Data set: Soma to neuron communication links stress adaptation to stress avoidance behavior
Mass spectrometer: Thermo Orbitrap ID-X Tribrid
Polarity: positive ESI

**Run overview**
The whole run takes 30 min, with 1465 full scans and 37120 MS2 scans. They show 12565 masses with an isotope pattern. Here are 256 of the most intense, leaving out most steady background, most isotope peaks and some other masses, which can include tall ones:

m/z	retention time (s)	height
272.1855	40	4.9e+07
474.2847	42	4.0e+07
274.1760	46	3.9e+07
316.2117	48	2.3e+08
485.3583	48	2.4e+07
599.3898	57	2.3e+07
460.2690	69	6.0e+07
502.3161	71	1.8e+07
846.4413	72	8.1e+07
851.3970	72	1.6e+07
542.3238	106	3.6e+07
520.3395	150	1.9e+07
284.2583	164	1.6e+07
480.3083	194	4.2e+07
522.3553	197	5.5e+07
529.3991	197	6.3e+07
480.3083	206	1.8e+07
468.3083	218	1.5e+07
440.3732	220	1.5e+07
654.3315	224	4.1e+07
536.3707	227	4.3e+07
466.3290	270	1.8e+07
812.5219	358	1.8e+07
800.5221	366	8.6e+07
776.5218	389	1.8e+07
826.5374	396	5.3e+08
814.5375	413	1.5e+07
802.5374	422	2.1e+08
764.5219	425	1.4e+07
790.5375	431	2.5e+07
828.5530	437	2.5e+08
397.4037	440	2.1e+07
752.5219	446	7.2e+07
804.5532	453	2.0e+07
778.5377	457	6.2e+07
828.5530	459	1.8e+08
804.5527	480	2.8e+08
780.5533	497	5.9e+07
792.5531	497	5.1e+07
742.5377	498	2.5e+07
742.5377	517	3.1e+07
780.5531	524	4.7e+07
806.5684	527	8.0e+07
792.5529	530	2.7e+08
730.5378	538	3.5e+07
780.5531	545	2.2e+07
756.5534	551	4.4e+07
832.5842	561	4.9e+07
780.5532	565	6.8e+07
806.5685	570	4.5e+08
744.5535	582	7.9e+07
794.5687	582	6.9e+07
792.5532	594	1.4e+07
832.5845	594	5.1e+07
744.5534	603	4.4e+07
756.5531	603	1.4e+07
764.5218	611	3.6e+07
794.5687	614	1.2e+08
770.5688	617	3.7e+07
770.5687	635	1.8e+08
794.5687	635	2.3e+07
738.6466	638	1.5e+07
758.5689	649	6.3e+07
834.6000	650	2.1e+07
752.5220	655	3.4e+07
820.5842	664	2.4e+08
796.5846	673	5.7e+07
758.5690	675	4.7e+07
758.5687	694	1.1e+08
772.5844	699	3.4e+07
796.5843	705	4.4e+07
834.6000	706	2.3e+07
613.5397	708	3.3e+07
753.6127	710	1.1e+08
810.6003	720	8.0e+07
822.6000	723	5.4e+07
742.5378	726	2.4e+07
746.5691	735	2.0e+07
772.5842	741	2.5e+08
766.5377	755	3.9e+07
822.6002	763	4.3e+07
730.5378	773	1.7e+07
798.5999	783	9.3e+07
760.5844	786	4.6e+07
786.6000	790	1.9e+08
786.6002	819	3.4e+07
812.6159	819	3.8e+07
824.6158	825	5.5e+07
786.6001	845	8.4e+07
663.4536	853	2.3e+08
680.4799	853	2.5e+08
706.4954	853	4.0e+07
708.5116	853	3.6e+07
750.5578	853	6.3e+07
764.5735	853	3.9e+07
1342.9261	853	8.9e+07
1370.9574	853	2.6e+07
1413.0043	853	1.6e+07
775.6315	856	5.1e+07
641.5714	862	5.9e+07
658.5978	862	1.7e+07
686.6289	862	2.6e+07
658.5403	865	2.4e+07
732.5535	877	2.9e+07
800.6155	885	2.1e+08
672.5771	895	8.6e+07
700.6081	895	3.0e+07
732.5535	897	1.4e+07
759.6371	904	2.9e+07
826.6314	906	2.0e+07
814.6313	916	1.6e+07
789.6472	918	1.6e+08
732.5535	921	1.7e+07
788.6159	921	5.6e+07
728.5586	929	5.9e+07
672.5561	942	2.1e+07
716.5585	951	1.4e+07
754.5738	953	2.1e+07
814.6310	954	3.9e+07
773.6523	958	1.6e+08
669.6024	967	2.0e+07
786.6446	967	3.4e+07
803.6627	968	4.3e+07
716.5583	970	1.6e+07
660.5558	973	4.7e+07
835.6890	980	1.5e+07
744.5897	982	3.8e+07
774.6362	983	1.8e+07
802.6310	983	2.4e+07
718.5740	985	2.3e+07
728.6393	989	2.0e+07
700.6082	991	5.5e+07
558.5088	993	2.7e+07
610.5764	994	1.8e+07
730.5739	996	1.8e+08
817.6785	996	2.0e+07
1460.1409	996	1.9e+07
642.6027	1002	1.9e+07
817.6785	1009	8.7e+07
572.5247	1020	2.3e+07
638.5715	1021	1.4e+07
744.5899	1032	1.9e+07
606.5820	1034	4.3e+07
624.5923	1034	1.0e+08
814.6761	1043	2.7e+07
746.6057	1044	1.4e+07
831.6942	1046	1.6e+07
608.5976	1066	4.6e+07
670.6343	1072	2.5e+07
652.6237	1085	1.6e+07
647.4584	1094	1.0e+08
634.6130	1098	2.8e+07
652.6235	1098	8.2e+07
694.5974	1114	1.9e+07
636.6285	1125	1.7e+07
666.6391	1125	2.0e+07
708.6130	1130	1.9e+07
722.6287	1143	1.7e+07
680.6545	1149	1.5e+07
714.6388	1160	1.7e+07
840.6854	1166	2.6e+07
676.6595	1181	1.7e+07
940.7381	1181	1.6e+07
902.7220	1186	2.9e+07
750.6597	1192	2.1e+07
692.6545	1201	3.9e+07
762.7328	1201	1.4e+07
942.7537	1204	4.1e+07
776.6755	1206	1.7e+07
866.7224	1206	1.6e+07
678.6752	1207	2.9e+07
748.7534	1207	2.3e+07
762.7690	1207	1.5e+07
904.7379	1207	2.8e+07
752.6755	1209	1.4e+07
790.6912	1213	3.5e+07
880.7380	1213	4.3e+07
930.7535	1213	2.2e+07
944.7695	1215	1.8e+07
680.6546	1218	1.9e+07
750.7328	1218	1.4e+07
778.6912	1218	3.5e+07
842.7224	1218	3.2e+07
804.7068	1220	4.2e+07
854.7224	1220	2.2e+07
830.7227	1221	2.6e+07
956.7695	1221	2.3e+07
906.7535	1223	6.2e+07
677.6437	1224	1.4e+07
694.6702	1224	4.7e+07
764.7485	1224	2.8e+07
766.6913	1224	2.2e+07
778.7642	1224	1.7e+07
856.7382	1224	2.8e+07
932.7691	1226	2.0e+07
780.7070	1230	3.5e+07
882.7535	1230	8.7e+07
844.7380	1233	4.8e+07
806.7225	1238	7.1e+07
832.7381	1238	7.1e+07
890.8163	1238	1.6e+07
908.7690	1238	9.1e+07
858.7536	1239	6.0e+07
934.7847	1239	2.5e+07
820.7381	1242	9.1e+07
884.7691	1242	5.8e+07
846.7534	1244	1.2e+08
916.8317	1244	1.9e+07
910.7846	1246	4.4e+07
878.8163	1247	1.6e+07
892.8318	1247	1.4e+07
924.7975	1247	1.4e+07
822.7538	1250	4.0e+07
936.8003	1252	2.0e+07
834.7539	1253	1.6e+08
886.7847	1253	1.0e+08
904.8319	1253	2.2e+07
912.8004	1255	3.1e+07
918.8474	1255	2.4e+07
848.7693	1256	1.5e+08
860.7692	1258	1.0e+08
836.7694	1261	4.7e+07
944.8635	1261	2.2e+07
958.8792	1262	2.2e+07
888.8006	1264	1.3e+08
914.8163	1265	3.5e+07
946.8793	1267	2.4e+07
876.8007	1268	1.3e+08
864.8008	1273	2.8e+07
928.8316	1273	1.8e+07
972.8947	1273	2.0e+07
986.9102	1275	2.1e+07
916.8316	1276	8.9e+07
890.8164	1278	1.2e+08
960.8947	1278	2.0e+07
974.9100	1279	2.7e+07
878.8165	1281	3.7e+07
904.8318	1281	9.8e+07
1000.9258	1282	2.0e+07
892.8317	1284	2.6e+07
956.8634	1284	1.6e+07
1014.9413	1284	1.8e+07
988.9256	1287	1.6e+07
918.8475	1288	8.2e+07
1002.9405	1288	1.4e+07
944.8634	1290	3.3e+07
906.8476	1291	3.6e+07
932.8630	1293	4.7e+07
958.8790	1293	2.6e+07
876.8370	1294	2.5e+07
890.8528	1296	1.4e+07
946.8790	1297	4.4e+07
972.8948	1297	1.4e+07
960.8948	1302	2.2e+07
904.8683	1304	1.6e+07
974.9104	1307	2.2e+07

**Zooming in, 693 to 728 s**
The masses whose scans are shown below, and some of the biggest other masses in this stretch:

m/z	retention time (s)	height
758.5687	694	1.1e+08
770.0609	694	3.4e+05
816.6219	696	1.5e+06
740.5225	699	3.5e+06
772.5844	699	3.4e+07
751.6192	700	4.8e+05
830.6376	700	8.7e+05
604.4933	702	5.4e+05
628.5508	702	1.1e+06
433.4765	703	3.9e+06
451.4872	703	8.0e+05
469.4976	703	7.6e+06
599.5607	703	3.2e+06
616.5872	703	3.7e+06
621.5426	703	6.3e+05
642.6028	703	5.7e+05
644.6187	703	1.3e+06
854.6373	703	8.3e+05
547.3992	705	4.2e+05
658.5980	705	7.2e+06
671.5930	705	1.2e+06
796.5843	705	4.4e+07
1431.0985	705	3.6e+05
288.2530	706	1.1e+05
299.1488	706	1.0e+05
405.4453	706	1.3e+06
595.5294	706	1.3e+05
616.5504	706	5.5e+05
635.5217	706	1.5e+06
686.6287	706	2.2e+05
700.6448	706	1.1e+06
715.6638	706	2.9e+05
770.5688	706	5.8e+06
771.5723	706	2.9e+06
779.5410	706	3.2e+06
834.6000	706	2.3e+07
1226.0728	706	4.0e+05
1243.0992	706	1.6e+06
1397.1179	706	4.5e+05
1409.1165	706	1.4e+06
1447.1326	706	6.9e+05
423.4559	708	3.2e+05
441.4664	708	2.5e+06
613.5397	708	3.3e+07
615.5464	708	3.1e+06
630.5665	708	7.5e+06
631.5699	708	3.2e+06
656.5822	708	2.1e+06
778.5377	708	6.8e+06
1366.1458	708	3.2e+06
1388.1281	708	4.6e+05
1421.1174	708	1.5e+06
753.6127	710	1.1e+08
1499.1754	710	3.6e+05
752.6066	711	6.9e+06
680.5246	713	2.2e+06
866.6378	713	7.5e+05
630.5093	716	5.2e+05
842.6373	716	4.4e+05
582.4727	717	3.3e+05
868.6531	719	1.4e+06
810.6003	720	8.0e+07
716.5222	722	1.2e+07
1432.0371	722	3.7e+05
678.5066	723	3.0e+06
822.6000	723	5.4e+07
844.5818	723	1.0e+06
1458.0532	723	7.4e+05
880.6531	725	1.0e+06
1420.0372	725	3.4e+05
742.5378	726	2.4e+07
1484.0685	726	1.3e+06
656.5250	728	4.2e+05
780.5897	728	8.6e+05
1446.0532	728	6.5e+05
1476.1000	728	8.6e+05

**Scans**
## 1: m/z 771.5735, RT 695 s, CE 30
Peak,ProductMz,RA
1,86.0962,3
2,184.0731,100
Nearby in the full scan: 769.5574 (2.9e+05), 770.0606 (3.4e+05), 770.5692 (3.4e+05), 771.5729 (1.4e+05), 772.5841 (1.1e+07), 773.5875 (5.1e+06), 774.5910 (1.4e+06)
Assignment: C43H81NO8P+; most likely C43H80NO8P as [M+H]+. No structure assigned. The selected precursor is its M+1 isotope peak.

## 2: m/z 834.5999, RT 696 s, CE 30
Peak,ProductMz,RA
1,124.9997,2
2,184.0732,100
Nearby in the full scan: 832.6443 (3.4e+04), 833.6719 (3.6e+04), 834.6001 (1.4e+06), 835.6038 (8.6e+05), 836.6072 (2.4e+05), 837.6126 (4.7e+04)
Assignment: [M+H]+ of PC 40:6, C48H84NO8P.
Peak assignments: 184.0732 = C5H15NO4P+

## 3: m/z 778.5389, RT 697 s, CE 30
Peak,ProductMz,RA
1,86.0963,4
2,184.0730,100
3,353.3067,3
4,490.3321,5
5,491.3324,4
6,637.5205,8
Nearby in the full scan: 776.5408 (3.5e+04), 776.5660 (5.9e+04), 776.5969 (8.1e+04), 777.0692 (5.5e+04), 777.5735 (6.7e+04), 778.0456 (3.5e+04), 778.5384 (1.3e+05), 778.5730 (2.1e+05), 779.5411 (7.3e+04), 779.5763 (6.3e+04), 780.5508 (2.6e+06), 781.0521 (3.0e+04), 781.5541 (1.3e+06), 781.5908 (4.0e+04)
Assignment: Composition C44H77NO8P+; not identified further. Class: Glycerophospholipids.
Peak assignments: 184.0730 = C5H15NO4P+

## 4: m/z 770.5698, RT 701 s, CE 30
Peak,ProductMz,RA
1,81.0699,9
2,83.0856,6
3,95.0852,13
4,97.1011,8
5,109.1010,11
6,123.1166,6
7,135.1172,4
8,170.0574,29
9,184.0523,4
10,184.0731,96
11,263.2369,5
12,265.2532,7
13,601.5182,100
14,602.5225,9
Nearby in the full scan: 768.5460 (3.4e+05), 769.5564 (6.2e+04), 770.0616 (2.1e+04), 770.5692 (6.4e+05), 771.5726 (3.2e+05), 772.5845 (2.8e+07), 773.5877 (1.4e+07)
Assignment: Composition C43H81NO8P+; not identified further. Class: Glycerophospholipids.
Peak assignments: 81.0699 = C6H9+ | 83.0856 = C6H11+ | 95.0852 = C7H11+ | 97.1011 = C7H13+ | 109.1010 = C8H13+ | 123.1166 = C9H15+ | 135.1172 = C10H15+ | 170.0574 = C4H13NO4P+ | 184.0731 = C5H15NO4P+ | 263.2369 = C18H31O+ | 601.5182 = C39H69O4+ (loss of C4H12NO4P)

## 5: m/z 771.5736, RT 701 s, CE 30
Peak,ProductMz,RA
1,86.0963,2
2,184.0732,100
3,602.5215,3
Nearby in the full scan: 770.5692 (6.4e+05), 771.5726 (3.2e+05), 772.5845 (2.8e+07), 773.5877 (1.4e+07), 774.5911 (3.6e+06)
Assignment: [M+H]+ of C43H80NO8P; a weak lead is PE-NMe2(18:2(9Z,12Z)/18:1(9Z)), CCCCCC=CCC=CCCCCCCCC(=O)OCC(COP(=O)(O)OCCN(C)C)OC(=O)CCCCCCCC=CCCCCCCCC or something close to it. Class: Glycerophospholipids. The selected precursor is its M+1 isotope peak.

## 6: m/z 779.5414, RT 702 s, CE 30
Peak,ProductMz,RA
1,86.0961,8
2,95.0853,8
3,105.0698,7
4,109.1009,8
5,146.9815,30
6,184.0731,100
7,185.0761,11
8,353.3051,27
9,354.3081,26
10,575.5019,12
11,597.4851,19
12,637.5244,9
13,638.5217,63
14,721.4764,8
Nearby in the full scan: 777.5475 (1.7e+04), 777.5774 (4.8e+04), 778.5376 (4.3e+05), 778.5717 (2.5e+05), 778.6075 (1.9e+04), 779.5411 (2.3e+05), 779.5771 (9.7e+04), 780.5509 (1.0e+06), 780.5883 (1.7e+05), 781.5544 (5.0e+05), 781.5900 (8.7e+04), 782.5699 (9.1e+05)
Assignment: Composition C44H77NO8P+; not identified further. Class: Glycerophospholipids. The selected precursor is its M+1 isotope peak.

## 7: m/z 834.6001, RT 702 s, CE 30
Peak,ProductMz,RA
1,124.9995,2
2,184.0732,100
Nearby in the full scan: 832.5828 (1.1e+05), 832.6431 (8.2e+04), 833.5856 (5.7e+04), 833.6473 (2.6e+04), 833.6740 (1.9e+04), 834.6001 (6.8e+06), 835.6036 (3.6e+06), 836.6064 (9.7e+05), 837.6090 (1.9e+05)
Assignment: [M+H]+ of PC 40:6, C48H84NO8P.
Peak assignments: 184.0732 = C5H15NO4P+

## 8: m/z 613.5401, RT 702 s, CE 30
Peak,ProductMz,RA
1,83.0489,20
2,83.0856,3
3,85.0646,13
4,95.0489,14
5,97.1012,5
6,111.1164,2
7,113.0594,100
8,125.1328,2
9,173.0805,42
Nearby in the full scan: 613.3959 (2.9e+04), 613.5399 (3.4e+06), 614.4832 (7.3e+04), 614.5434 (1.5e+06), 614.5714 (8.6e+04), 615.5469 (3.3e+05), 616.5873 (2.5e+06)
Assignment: C37H73O6+; most likely C37H72O6 as [M+H]+. No structure assigned.
Structure candidates for C37H72O6 [M+H]+, most likely first: CC(=O)OC1CC(O)C(OC(C)CCCCCCCCCCCCCCCCCCCCCCCCCC(C)O)OC1C (in silico) 0.10 | none of these 0.90
Peak assignments: 83.0489 = C5H7O+ | 85.0646 = C5H9O+ | 95.0489 = C6H7O+ | 97.1012 = C7H13+ | 113.0594 = C6H9O2+ | 173.0805 = C8H13O4+

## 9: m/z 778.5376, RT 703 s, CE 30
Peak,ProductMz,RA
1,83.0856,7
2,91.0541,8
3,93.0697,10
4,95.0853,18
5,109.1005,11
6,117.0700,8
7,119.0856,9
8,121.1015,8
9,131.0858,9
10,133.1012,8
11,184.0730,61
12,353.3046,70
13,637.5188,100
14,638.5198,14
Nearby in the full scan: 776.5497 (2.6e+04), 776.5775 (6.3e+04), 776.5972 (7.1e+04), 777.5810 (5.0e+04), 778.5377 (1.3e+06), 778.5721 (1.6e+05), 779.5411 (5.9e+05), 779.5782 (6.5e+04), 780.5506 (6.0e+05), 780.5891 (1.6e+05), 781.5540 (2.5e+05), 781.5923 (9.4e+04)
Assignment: Composition C44H77NO8P+; not identified further. Class: Glycerophospholipids.
Peak assignments: 83.0856 = C6H11+ | 91.0541 = C7H7+ | 93.0697 = C7H9+ | 95.0853 = C7H11+ | 109.1005 = C8H13+ | 117.0700 = C9H9+ | 119.0856 = C9H11+ | 121.1015 = C9H13+ | 131.0858 = C10H11+ | 133.1012 = C10H13+ | 184.0730 = C5H15NO4P+ | 353.3046 = C22H41O3+ | 637.5188 = C42H69O4+ (loss of C2H8NO4P)

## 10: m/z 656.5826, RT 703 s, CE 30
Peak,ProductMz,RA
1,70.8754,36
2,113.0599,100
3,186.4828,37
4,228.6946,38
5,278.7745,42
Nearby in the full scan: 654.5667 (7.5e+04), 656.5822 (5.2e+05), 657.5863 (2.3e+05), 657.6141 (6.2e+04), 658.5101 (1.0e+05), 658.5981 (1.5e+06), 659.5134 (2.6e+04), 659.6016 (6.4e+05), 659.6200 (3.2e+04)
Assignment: Tentative composition C39H78NO6+. This scan alone may not settle the call. Much of the strong signal is not assigned to this ion.

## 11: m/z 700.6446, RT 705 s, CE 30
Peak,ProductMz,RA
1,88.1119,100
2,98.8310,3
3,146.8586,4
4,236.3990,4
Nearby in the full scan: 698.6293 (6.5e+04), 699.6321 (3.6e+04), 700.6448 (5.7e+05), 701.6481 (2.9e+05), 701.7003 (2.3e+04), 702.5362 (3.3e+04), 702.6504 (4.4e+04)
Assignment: Tentative composition C42H86NO6+. This scan alone may not settle the call.

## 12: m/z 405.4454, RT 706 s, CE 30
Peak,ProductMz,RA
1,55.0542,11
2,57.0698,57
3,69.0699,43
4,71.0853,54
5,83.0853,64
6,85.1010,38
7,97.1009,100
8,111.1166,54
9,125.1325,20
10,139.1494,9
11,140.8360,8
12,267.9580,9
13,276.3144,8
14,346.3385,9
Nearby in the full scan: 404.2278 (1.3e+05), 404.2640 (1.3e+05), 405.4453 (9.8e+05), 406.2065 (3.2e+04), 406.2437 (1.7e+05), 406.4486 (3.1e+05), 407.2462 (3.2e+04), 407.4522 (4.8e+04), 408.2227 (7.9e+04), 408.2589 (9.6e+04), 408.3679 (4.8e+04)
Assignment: Formula only (level 4): ion C29H57+; adduct uncertain.
Peak assignments: 55.0542 = C4H7+ | 57.0698 = C4H9+ | 69.0699 = C5H9+ | 71.0853 = C5H11+ | 83.0853 = C6H11+ | 85.1010 = C6H13+ | 97.1009 = C7H13+ | 111.1166 = C8H15+ | 125.1325 = C9H17+

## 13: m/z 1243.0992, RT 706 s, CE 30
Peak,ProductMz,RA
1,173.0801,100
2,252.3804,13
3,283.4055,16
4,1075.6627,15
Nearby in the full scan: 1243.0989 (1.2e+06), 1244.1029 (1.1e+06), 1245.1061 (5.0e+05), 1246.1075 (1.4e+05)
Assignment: C74H148NO12+; most likely C37H72O6 as [2M+NH4]+. No structure assigned. Another ion of the same compound would help confirm this.
Peak assignments: 173.0801 = C8H13O4+

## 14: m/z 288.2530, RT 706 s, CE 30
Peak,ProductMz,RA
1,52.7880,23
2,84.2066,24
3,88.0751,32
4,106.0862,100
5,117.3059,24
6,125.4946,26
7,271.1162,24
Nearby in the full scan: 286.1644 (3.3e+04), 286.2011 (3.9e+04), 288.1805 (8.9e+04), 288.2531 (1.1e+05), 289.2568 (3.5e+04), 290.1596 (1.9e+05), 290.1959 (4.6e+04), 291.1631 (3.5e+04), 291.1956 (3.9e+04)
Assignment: [M+H]+ of C16H33NO3; a weak lead is Lauryl diethanolamide, CCCCCCCCCCCC(=O)N(CCO)CCO or something close to it.
Structure candidates for C16H33NO3 [M+H]+, most likely first: Lauryl diethanolamide, CCCCCCCCCCCC(=O)N(CCO)CCO 0.48 | none of these 0.52
Peak assignments: 88.0751 = C4H10NO+ | 106.0862 = C4H12NO2+ (loss of C12H22O)

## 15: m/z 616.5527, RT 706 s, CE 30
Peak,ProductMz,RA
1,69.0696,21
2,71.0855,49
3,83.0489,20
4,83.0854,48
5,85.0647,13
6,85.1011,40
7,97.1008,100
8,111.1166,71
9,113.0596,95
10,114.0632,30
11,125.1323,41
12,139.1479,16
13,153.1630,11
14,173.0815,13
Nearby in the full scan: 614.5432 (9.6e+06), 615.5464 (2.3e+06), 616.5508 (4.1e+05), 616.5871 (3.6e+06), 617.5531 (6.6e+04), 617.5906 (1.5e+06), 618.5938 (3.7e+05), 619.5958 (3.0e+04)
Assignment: Low-mass fragments fit 173.0815 C9H9N4+, 153.1630 C11H21+, 139.1479 C10H19+, 125.1323 C9H17+, 113.0596 C6H9O2+, 111.1166 C8H15+, 97.1008 C7H13+, 85.1011 C6H13+, 85.0647 C5H9O+, 83.0854 C6H11+, 83.0489 C5H7O+, 71.0855 C5H11+, 69.0696 C5H9+. Tentative formulas, best first: C37H70N5O2+, score 0.28. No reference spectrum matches. The spectrum may be mixed.

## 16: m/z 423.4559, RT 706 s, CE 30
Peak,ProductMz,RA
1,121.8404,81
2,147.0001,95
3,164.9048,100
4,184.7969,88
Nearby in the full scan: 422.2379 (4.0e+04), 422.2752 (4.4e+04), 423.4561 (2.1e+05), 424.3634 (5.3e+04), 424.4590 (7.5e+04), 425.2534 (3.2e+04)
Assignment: Tentative composition C29H59O+. Another ion of the same compound would help confirm this. Much of the strong signal is not assigned to this ion.

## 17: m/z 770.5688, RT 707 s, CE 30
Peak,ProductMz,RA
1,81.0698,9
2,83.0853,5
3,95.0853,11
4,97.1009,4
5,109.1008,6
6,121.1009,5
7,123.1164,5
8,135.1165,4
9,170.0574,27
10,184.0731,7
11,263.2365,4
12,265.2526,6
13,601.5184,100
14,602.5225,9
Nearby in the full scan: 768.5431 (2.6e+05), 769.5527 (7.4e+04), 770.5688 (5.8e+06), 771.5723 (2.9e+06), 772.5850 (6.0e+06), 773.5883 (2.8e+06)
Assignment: [M+H]+ of PE 38:3, C43H80NO8P.
Peak assignments: 81.0698 = C6H9+ | 83.0853 = C6H11+ | 95.0853 = C7H11+ | 97.1009 = C7H13+ | 109.1008 = C8H13+ | 121.1009 = C9H13+ | 123.1164 = C9H15+ | 170.0574 = C4H13NO4P+ | 184.0731 = C5H15NO4P+ | 263.2365 = C18H31O+ | 265.2526 = C18H33O+ | 601.5184 = C39H69O4+ (loss of C4H12NO4P)

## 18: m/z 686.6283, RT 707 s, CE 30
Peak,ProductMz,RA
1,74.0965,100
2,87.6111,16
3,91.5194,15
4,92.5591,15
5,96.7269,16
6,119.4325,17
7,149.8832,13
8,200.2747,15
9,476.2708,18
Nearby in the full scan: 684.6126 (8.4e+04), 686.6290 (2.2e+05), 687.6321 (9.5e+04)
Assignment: Tentative composition C41H84NO6+. Much of the strong signal is not assigned to this ion.

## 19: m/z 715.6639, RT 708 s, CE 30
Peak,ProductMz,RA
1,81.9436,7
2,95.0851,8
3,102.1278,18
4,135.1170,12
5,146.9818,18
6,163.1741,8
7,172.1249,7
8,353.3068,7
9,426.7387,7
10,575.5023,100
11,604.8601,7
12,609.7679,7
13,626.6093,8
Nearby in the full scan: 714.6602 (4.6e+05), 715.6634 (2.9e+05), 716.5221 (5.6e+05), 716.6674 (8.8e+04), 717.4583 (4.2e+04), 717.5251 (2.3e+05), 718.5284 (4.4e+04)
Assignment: Low-mass fragments fit 135.1170 C10H15+, 102.1278 C6H16N+, 95.0851 C7H11+. No formula scored well. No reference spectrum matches.

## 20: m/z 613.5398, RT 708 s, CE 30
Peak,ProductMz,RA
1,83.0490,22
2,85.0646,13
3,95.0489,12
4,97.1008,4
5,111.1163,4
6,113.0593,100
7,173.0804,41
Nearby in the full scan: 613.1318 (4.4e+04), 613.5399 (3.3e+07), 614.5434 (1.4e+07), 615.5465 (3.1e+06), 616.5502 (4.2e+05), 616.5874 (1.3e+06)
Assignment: C37H73O6+; most likely C37H72O6 as [M+H]+. No structure assigned.
Structure candidates for C37H72O6 [M+H]+, most likely first: CC(=O)OC1CC(O)C(OC(C)CCCCCCCCCCCCCCCCCCCCCCCCCC(C)O)OC1C (in silico) 0.10 | none of these 0.90
Peak assignments: 83.0490 = C5H7O+ | 85.0646 = C5H9O+ | 95.0489 = C6H7O+ | 113.0593 = C6H9O2+ | 173.0804 = C8H13O4+

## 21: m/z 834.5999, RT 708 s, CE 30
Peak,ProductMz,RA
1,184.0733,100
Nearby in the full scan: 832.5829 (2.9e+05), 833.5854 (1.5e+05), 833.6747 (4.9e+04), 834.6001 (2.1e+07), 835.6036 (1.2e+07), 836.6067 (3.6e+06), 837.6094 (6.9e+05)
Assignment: [M+H]+ of PC 40:6, C48H84NO8P.
Peak assignments: 184.0733 = C5H15NO4P+

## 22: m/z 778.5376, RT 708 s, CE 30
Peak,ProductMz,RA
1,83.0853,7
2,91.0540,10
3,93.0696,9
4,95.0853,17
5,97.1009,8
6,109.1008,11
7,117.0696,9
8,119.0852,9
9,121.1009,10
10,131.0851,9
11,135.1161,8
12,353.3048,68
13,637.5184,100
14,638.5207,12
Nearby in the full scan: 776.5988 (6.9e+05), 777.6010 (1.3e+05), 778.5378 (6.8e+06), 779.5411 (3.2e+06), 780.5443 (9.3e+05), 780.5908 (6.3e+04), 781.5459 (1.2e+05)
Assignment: PE 39:6, C44H76NO8P, [M+H]+; phosphatidylethanolamine by its class-specific fragments.
Peak assignments: 83.0853 = C6H11+ | 91.0540 = C7H7+ | 93.0696 = C7H9+ | 95.0853 = C7H11+ | 97.1009 = C7H13+ | 109.1008 = C8H13+ | 117.0696 = C9H9+ | 119.0852 = C9H11+ | 121.1009 = C9H13+ | 131.0851 = C10H11+ | 135.1161 = C10H15+ | 353.3048 = C22H41O3+ | 637.5184 = C42H69O4+ (loss of C2H8NO4P)

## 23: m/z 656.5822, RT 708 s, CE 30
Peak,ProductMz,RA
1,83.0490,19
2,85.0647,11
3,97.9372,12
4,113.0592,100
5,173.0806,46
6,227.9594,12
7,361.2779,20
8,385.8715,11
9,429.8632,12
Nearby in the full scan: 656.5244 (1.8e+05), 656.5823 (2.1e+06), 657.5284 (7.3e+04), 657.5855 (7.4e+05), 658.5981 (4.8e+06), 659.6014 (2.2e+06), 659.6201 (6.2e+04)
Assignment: C39H78NO6+; most likely C39H74O6 as [M+NH4]+. No structure assigned.
Peak assignments: 83.0490 = C5H7O+ | 85.0647 = C5H9O+ | 113.0592 = C6H9O2+ | 173.0806 = C8H13O4+

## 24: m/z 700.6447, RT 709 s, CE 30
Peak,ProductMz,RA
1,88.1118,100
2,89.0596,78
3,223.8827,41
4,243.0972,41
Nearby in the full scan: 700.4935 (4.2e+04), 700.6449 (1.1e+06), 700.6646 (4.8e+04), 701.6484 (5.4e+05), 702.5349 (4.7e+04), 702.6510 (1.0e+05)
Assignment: Tentative composition C42H86NO6+.

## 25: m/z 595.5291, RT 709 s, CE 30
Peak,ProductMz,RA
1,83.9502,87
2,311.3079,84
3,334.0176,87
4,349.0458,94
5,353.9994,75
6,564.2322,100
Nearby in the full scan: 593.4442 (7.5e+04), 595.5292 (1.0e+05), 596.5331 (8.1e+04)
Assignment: Tentative composition C37H71O5+. Another ion of the same compound would help confirm this. Much of the strong signal is not assigned to this ion.

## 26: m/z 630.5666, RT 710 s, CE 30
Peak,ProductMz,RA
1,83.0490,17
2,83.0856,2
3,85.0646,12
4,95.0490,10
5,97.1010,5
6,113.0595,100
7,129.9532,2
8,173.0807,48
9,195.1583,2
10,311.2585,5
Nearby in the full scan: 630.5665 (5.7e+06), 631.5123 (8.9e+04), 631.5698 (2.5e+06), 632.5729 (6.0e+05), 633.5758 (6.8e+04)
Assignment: Elutes with scan 8, and together they fit one molecule, C37H72O6, as [M+H]+ there and [M+NH4]+ here. That would make the ion C37H76NO6+.
Structure candidates for C37H72O6 [M+NH4]+, most likely first: CC(=O)OC1CC(O)C(OC(C)CCCCCCCCCCCCCCCCCCCCCCCCCC(C)O)OC1C (in silico) 0.12 | none of these 0.88
Peak assignments: 83.0490 = C5H7O+ | 85.0646 = C5H9O+ | 95.0490 = C6H7O+ | 97.1010 = C7H13+ | 113.0595 = C6H9O2+ | 173.0807 = C8H13O4+

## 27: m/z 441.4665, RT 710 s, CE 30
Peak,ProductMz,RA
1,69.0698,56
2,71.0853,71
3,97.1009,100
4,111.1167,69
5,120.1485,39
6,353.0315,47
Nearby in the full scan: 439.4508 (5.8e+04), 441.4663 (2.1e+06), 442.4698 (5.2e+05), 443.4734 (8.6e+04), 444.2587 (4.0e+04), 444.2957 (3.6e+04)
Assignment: C29H61O2+; most likely C29H60O2 as [M+H]+. No structure assigned.
Structure candidates for C29H60O2 [M+H]+, most likely first: nonacosane-1,15-diol, CCCCCCCCCCCCCCC(O)CCCCCCCCCCCCCCO 0.20 | Erythro-6,8-nonacosanediol, CCCCCCCCCCCCCCCCCCCCCC(O)CC(O)CCCCC 0.06 | nonacosane-1,2-diol, CCCCCCCCCCCCCCCCCCCCCCCCCCCC(O)CO 0.05 | nonacosane-1,10-diol, CCCCCCCCCCCCCCCCCCCC(O)CCCCCCCCCO 0.05 | nonacosane-1,18-diol, CCCCCCCCCCCC(O)CCCCCCCCCCCCCCCCCO 0.04 | none of these 0.60
Peak assignments: 69.0698 = C5H9+ | 71.0853 = C5H11+ | 97.1009 = C7H13+ | 111.1167 = C8H15+

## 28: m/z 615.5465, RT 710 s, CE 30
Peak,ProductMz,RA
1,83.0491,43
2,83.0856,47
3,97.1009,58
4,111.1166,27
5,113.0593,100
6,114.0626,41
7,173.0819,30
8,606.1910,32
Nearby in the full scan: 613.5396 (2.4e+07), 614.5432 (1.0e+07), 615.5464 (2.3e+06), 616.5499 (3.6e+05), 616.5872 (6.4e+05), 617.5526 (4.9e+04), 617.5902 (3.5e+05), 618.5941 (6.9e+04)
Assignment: Tentative composition C37H73O6+. The selected precursor is its M+2 isotope peak.

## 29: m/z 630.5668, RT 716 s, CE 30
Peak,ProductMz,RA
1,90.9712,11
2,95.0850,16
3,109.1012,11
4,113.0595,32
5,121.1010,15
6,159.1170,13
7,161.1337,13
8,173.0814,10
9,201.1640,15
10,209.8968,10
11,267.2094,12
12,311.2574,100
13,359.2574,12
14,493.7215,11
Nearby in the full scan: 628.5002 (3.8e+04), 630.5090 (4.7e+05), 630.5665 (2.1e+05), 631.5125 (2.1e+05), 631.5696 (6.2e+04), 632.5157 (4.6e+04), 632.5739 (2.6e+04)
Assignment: This mass peaks at the same time as that of scan 8, and together they fit one molecule, C37H72O6, as [M+H]+ there and [M+NH4]+ here. The ion is then C37H76NO6+.
Peak assignments: 95.0850 = C7H11+ | 109.1012 = C8H13+ | 113.0595 = C6H9O2+ | 121.1010 = C9H13+ | 159.1170 = C12H15+ | 173.0814 = C8H13O4+ | 201.1640 = C15H21+ | 267.2094 = C20H27+ | 311.2574 = C19H35O3+

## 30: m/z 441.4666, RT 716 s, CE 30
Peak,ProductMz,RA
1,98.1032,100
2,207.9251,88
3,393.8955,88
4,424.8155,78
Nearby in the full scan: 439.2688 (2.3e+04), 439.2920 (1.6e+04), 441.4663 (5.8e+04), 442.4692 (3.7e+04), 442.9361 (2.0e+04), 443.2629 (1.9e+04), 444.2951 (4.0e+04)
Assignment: Tentative composition C29H61O2+. This scan alone may not settle the call. Much of the strong signal is not assigned to this ion.

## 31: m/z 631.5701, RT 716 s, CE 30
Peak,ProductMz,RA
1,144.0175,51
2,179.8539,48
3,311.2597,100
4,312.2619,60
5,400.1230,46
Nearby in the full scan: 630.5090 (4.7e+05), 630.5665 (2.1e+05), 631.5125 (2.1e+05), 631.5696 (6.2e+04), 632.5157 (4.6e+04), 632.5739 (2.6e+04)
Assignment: Tentative composition C37H76NO6+. The selected precursor is its M+1 isotope peak. The spectrum may be mixed.

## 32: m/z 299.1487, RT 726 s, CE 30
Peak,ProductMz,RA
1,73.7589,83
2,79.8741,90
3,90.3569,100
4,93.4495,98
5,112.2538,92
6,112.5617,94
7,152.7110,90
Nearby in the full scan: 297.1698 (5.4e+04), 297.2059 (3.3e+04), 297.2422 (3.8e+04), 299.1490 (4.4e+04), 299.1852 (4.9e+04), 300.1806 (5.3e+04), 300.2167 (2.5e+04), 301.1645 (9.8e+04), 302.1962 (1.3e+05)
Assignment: Tentative composition C15H23O6+. Another ion of the same compound would help confirm this. Much of the strong signal is not assigned to this ion. The spectrum may be mixed.

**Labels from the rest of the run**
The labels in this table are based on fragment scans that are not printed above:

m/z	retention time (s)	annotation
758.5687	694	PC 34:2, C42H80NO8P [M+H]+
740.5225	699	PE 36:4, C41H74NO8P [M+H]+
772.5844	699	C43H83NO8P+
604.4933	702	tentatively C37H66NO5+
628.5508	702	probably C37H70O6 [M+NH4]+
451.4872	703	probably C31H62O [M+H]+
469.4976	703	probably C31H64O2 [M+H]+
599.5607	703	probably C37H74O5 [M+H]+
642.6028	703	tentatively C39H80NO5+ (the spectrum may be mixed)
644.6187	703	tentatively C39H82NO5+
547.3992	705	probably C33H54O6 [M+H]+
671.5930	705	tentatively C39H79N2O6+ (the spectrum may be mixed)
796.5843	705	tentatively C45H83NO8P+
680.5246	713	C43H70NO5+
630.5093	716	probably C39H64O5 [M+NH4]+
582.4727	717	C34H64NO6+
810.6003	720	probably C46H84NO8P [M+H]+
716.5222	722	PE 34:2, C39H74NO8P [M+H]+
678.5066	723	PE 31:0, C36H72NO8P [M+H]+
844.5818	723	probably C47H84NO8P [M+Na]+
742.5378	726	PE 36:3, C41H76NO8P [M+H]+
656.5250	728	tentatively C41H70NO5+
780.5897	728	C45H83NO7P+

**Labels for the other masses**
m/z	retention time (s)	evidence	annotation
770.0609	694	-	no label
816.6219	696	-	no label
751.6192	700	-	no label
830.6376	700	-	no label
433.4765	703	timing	probably [M+H-2H2O]+ of the molecule that gives 469.4976 (C31H64O2)
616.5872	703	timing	probably [M+NH4]+ of the molecule that gives 599.5607 (C37H74O5)
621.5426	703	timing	probably [M+Na]+ of the molecule that gives 599.5607 (C37H74O5)
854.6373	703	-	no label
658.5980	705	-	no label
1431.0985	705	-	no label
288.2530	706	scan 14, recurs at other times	tentatively Lauryl diethanolamide or an isomer, C16H33NO3 [M+H]+, usually a lab contaminant (perhaps background, or a peak's tail)
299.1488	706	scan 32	tentatively C15H23O6+ (the spectrum may be mixed)
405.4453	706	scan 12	C29H57+
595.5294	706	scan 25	tentatively C37H71O5+ (the spectrum may be mixed)
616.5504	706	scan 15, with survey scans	probably an isotope peak of 613.5397
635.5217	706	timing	probably [M+Na]+ of the molecule that gives 613.5397 (C37H72O6)
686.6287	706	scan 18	tentatively C41H84NO6+ (the spectrum may be mixed)
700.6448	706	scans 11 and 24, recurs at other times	tentatively C42H86NO6+ (perhaps background, or a peak's tail)
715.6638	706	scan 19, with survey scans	probably an isotope peak of 714.6602
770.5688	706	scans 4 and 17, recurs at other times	PE 38:3, C43H80NO8P [M+H]+ (perhaps background, or a peak's tail)
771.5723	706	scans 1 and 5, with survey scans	probably an isotope peak of 770.5688
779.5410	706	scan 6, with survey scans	probably an isotope peak of 778.5377
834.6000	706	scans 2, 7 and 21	PC 40:6, C48H84NO8P [M+H]+
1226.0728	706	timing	probably [2M+H]+ of the molecule that gives 613.5397 (C37H72O6)
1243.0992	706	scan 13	probably C37H72O6 [2M+NH4]+
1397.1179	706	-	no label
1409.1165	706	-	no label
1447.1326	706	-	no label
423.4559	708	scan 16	tentatively C29H59O+ (the spectrum may be mixed)
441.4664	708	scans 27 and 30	probably C29H60O2 [M+H]+
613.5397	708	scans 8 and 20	probably C37H72O6 [M+H]+
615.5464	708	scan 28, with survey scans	probably an isotope peak of 613.5397
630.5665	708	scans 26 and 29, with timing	probably [M+NH4]+ of the molecule that gives 613.5397 (C37H72O6)
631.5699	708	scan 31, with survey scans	probably an isotope peak of 630.5665
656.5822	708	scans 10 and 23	probably C39H74O6 [M+NH4]+
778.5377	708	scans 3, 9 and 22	PE 39:6, C44H76NO8P [M+H]+
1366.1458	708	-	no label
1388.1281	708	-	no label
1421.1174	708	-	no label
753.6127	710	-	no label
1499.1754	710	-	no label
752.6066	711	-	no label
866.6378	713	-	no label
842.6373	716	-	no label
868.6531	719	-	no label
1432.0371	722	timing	probably [2M+H]+ of the molecule that gives 716.5222 (PE 34:2)
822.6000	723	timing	probably [M+H]+ of the molecule that gives 844.5818 (C47H84NO8P)
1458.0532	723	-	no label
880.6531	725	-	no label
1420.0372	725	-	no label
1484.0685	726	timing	probably [2M+H]+ of the molecule that gives 742.5378 (PE 36:3)
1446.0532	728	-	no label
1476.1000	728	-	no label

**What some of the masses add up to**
- At 703 s, 2 masses probably come from one molecule, C31H64O2: 469.4976 [M+H]+ and 433.4765 [M+H-2H2O]+.
- At 703 s, 3 masses probably come from one molecule, C37H74O5: 599.5607 [M+H]+, 621.5426 [M+Na]+ and 616.5872 [M+NH4]+.
- At 708 s, 4 masses probably come from one molecule, C37H72O6: 613.5397 [M+H]+, 635.5217 [M+Na]+, 630.5665 [M+NH4]+ and 1226.0728 [2M+H]+.
- At 722 s, 2 masses probably come from one molecule, PE 34:2 (C39H74NO8P): 716.5222 [M+H]+ and 1432.0371 [2M+H]+.
- At 723 s, 2 masses probably come from one molecule, C47H84NO8P: 844.5818 [M+Na]+ and 822.6000 [M+H]+.
- At 726 s, 2 masses probably come from one molecule, PE 36:3 (C41H76NO8P): 742.5378 [M+H]+ and 1484.0685 [2M+H]+.